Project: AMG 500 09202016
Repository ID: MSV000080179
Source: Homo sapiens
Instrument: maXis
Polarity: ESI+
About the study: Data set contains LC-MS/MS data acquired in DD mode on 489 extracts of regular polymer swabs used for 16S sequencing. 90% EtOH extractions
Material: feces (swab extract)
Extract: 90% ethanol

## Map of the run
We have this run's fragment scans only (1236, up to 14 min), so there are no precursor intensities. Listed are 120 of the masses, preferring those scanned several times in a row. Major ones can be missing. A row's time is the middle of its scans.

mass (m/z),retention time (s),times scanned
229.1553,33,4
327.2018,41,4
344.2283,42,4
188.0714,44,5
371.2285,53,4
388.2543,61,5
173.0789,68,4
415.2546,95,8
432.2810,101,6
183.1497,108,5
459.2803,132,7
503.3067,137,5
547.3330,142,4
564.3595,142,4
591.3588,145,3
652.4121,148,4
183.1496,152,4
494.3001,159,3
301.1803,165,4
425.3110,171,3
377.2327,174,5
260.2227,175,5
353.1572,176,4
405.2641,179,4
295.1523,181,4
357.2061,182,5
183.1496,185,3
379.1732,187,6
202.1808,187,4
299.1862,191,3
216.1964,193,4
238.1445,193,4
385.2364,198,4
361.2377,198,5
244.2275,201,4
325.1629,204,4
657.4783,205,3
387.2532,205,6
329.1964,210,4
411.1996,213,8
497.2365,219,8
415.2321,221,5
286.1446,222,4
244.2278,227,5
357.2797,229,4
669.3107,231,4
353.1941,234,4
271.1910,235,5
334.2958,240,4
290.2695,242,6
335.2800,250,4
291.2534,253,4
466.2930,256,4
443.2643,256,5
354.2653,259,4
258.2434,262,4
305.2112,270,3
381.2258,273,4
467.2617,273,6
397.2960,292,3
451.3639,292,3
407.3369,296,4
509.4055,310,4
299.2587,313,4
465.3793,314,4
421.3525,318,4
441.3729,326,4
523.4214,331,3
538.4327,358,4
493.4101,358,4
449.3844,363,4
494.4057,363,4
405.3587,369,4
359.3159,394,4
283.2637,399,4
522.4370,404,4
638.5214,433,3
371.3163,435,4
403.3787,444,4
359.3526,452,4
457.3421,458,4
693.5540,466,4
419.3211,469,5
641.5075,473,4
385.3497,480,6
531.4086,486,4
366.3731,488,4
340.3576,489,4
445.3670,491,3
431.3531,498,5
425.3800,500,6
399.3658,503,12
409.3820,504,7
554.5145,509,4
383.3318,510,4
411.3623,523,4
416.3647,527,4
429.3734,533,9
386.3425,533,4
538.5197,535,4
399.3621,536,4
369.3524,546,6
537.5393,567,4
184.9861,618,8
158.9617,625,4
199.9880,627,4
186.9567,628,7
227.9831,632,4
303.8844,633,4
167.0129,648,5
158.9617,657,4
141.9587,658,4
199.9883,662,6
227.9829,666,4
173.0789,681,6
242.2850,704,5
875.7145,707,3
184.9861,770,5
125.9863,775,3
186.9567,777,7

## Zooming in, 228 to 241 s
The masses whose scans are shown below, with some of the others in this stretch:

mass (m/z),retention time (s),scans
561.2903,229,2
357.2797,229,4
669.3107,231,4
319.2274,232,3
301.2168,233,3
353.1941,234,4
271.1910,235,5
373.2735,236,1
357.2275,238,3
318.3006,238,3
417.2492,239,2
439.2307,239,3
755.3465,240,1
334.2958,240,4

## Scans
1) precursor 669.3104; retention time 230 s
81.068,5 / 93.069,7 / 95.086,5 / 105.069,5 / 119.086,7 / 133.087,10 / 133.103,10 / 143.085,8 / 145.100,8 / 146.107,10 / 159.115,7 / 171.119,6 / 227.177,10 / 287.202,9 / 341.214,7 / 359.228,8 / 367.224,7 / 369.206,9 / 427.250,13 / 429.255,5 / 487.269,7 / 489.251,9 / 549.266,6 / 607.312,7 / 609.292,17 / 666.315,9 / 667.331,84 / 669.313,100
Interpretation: Ion formula probably C31H50NaO14+. A better scan would help confirm this.

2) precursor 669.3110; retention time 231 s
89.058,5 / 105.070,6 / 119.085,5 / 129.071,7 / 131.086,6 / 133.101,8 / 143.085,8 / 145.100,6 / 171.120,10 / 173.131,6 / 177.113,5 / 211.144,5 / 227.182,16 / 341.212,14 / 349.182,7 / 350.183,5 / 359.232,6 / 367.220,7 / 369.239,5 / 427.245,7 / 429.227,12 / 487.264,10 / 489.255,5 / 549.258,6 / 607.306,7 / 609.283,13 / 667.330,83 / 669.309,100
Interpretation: Ion formula probably C31H50NaO14+. A better scan would help confirm this.

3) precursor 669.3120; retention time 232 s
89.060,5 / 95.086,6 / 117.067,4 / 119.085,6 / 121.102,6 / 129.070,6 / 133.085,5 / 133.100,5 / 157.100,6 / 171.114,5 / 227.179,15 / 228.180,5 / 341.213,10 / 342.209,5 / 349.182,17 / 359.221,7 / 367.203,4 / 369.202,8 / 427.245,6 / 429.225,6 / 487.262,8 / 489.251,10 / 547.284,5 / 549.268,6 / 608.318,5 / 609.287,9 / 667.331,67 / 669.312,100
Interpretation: Ion formula probably C31H50NaO14+. A better scan would help confirm this.

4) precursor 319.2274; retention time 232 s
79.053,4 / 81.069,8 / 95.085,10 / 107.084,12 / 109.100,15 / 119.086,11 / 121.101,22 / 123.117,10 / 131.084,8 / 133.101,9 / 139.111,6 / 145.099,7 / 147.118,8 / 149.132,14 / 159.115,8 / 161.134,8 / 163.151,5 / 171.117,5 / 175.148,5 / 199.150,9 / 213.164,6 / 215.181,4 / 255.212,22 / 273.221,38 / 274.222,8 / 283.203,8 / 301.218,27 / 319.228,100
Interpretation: The ion is C20H31O3+. A better scan would help confirm this.
Peak assignments: 79.053 C6H7+ | 81.069 C6H9+ | 95.085 C7H11+ | 119.086 C9H11+ | 121.101 C9H13+ | 123.117 C9H15+ | 133.101 C10H13+ | 139.111 C9H15O+ | 149.132 C11H17+ | 171.117 C13H15+ | 175.148 C13H19+ | 213.164 C16H21+ | 255.212 C19H27+ (loss of CH2O2 + H2O) | 273.221 C19H29O+ (loss of CH2O2) | 319.228 C20H31O3+ (precursor)

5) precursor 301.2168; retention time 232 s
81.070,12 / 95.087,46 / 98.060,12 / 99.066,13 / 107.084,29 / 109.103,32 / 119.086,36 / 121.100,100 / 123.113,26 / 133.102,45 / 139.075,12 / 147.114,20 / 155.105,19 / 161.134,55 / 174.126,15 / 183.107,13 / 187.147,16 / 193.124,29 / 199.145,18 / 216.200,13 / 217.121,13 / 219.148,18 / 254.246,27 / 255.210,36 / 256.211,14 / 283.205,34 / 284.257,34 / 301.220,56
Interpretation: Losses from the precursor: H2O to 283.205, CH2O2 to 255.210. By mass alone: 121.100 C9H13+, 119.086 C9H11+, 99.066 C3H7N4+, 98.060 C5H8NO+, 81.070 C6H9+.

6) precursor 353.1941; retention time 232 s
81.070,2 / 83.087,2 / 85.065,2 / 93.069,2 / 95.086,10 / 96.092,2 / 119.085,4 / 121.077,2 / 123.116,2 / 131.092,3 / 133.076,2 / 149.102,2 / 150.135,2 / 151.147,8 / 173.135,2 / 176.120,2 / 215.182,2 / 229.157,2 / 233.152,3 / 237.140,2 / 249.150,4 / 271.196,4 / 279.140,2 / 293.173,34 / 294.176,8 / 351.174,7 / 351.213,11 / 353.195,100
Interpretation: Ion formula probably C17H30NaO6+.
Peak assignments: 81.070 C6H9+ | 85.065 C5H9O+ | 93.069 C7H9+ | 95.086 C7H11+ | 119.085 C9H11+ | 123.116 C9H15+ | 229.157 C16H21O+ | 233.152 C13H22NaO2+ | 353.195 C17H30NaO6+ (precursor)

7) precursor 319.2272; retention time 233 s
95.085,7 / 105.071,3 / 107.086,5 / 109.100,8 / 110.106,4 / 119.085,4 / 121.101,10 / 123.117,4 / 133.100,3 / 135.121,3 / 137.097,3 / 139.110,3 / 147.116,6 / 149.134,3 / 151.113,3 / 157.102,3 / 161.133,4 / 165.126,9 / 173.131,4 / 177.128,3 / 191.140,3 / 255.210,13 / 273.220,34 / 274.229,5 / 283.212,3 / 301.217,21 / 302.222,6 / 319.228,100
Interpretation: The ion is C20H31O3+. Class: Prenol lipids.
Peak assignments: 95.085 C7H11+ | 105.071 C8H9+ | 107.086 C8H11+ | 109.100 C8H13+ | 119.085 C9H11+ | 121.101 C9H13+ | 123.117 C9H15+ | 137.097 C9H13O+ | 147.116 C11H15+ | 161.133 C12H17+ | 165.126 C11H17O+ | 173.131 C13H17+ | 177.128 C12H17O+ | 255.210 C19H27+ (loss of CH2O2 + H2O) | 273.220 C19H29O+ (loss of CH2O2) | 274.229 C19H30O+• | 301.217 C20H29O2+ (loss of H2O) | 319.228 C20H31O3+ (precursor)

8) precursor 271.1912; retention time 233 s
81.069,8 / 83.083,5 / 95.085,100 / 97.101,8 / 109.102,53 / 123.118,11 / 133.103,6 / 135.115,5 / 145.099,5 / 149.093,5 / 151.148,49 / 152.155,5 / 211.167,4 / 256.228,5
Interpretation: C15H27O4+; most likely C15H26O4 as [M+H]+. No structure assigned. A better scan would help confirm this.
Peak assignments: 95.085 C7H11+ | 97.101 C7H13+ | 109.102 C8H13+ | 151.148 C11H19+

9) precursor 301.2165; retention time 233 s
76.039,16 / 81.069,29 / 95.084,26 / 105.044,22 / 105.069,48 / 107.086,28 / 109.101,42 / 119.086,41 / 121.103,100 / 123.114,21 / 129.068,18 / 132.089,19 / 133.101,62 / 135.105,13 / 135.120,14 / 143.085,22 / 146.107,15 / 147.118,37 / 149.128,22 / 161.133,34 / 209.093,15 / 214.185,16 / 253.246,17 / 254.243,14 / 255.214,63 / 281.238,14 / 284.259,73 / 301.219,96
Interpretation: By mass alone: 161.133 C12H17+, 143.085 C11H11+, 133.101 C10H13+, 119.086 C9H11+, 109.101 C8H13+, 107.086 C8H11+, 105.069 C8H9+, 81.069 C6H9+, 76.039 C2H6NO2+.

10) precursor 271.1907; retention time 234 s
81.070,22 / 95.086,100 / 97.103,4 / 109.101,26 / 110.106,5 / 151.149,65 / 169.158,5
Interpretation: C15H27O4+; most likely C15H26O4 as [M+H]+. No structure assigned.
Peak assignments: 81.070 C6H9+ | 95.086 C7H11+ | 109.101 C8H13+ | 151.149 C11H19+ | 169.158 C11H21O+

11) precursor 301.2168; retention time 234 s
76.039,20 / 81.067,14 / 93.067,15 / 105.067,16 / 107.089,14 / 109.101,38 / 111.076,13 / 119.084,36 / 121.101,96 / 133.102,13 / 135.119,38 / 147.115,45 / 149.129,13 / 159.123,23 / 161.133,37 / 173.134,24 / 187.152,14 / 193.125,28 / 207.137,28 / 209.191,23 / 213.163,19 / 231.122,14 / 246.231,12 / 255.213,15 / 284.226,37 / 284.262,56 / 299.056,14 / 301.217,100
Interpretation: The ion is C20H29O2+.

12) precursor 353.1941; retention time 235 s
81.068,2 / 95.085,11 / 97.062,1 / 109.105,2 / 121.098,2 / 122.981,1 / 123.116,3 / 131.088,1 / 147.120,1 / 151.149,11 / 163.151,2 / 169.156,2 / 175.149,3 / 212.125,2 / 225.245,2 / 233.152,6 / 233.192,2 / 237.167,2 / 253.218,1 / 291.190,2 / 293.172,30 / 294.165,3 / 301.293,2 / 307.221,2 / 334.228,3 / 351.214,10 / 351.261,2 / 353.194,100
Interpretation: Ion formula probably C17H30NaO6+. A better scan would help confirm this.
Peak assignments: 95.085 C7H11+ | 97.062 C4H10NaO+ | 123.116 C9H15+ | 175.149 C13H19+ | 233.152 C13H22NaO2+ | 293.172 C15H26NaO4+ (loss of C2H4O2) | 353.194 C17H30NaO6+ (precursor)

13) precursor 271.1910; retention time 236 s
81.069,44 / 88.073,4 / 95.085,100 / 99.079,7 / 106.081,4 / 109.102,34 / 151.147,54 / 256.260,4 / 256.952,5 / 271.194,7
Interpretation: C15H27O4+; most likely C15H26O4 as [M+H]+. No structure assigned. A better scan would help confirm this.
Peak assignments: 95.085 C7H11+ | 109.102 C8H13+ | 151.147 C11H19+

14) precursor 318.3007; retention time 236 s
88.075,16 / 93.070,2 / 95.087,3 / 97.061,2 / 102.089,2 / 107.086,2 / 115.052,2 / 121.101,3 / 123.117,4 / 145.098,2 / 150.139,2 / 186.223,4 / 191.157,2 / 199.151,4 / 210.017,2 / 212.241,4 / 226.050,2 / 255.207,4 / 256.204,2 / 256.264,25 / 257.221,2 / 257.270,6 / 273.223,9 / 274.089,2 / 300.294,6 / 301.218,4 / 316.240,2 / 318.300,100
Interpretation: The ion is C18H40NO3+.
Peak assignments: 88.075 C4H10NO+ | 93.070 C7H9+ | 107.086 C8H11+ | 121.101 C9H13+ | 123.117 C9H15+ | 256.264 C16H34NO+ (loss of C2H6O2) | 318.300 C18H40NO3+ (precursor)

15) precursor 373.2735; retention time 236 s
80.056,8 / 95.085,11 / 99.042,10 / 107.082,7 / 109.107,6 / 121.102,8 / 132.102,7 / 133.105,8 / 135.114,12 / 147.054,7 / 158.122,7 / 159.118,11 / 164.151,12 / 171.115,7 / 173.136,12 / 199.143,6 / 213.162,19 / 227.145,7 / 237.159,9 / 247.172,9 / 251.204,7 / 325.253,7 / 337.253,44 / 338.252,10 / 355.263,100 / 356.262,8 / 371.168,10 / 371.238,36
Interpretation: The ion is C24H37O3+.
Peak assignments: 95.085 C7H11+ | 121.102 C9H13+ | 325.253 C23H33O+ (loss of CH4O2) | 337.253 C24H33O+ (loss of 2 H2O) | 355.263 C24H35O2+ (loss of H2O)

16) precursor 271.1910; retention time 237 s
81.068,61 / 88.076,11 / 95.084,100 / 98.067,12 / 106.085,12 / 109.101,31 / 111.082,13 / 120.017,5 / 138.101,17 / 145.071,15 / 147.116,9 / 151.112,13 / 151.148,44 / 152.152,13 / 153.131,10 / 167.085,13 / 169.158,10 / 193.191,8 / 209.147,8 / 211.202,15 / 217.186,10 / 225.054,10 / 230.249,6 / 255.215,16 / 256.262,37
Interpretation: The ion is C15H27O4+. A better scan would help confirm this. Some main peaks are unassigned, so the spectrum may be mixed.

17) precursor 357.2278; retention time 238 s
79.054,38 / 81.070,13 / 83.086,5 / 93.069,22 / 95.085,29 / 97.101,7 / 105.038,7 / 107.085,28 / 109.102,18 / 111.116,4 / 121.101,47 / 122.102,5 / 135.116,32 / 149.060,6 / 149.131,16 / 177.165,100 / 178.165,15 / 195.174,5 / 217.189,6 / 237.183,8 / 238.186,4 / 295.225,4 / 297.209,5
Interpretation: C19H33O6+; most likely C19H32O6 as [M+H]+. No structure assigned.
Peak assignments: 79.054 C6H7+ | 81.070 C6H9+ | 83.086 C6H11+ | 95.085 C7H11+ | 97.101 C7H13+ | 107.085 C8H11+ | 111.116 C8H15+ | 121.101 C9H13+ | 135.116 C10H15+ | 149.060 C9H9O2+ | 195.174 C13H23O+

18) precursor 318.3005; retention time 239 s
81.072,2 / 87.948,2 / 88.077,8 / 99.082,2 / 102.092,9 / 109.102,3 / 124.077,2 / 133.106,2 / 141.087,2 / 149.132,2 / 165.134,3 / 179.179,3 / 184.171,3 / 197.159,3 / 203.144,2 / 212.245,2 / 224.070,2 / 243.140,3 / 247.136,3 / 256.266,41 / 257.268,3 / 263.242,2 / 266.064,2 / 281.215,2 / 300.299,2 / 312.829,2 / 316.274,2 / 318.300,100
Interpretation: Ion formula probably C18H40NO3+.

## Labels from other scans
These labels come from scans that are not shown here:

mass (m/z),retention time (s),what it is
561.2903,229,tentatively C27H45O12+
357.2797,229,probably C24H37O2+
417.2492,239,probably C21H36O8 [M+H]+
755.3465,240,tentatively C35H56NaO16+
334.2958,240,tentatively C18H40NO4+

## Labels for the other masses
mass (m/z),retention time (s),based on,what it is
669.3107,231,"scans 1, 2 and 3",tentatively C31H50NaO14+
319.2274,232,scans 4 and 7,probably C20H31O3+
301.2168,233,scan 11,probably C20H29O2+
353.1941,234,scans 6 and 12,tentatively C17H30NaO6+
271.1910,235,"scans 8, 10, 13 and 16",probably C15H26O4 [M+H]+
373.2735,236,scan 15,C24H37O3+
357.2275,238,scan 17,probably C19H32O6 [M+H]+
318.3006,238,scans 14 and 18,C18H40NO3+
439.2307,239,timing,probably [M+Na]+ of the molecule that gives 417.2492 (C21H36O8)

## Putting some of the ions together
- At 239 s, 2 masses probably come from one molecule, C21H36O8: 417.2492 [M+H]+ and 439.2307 [M+Na]+.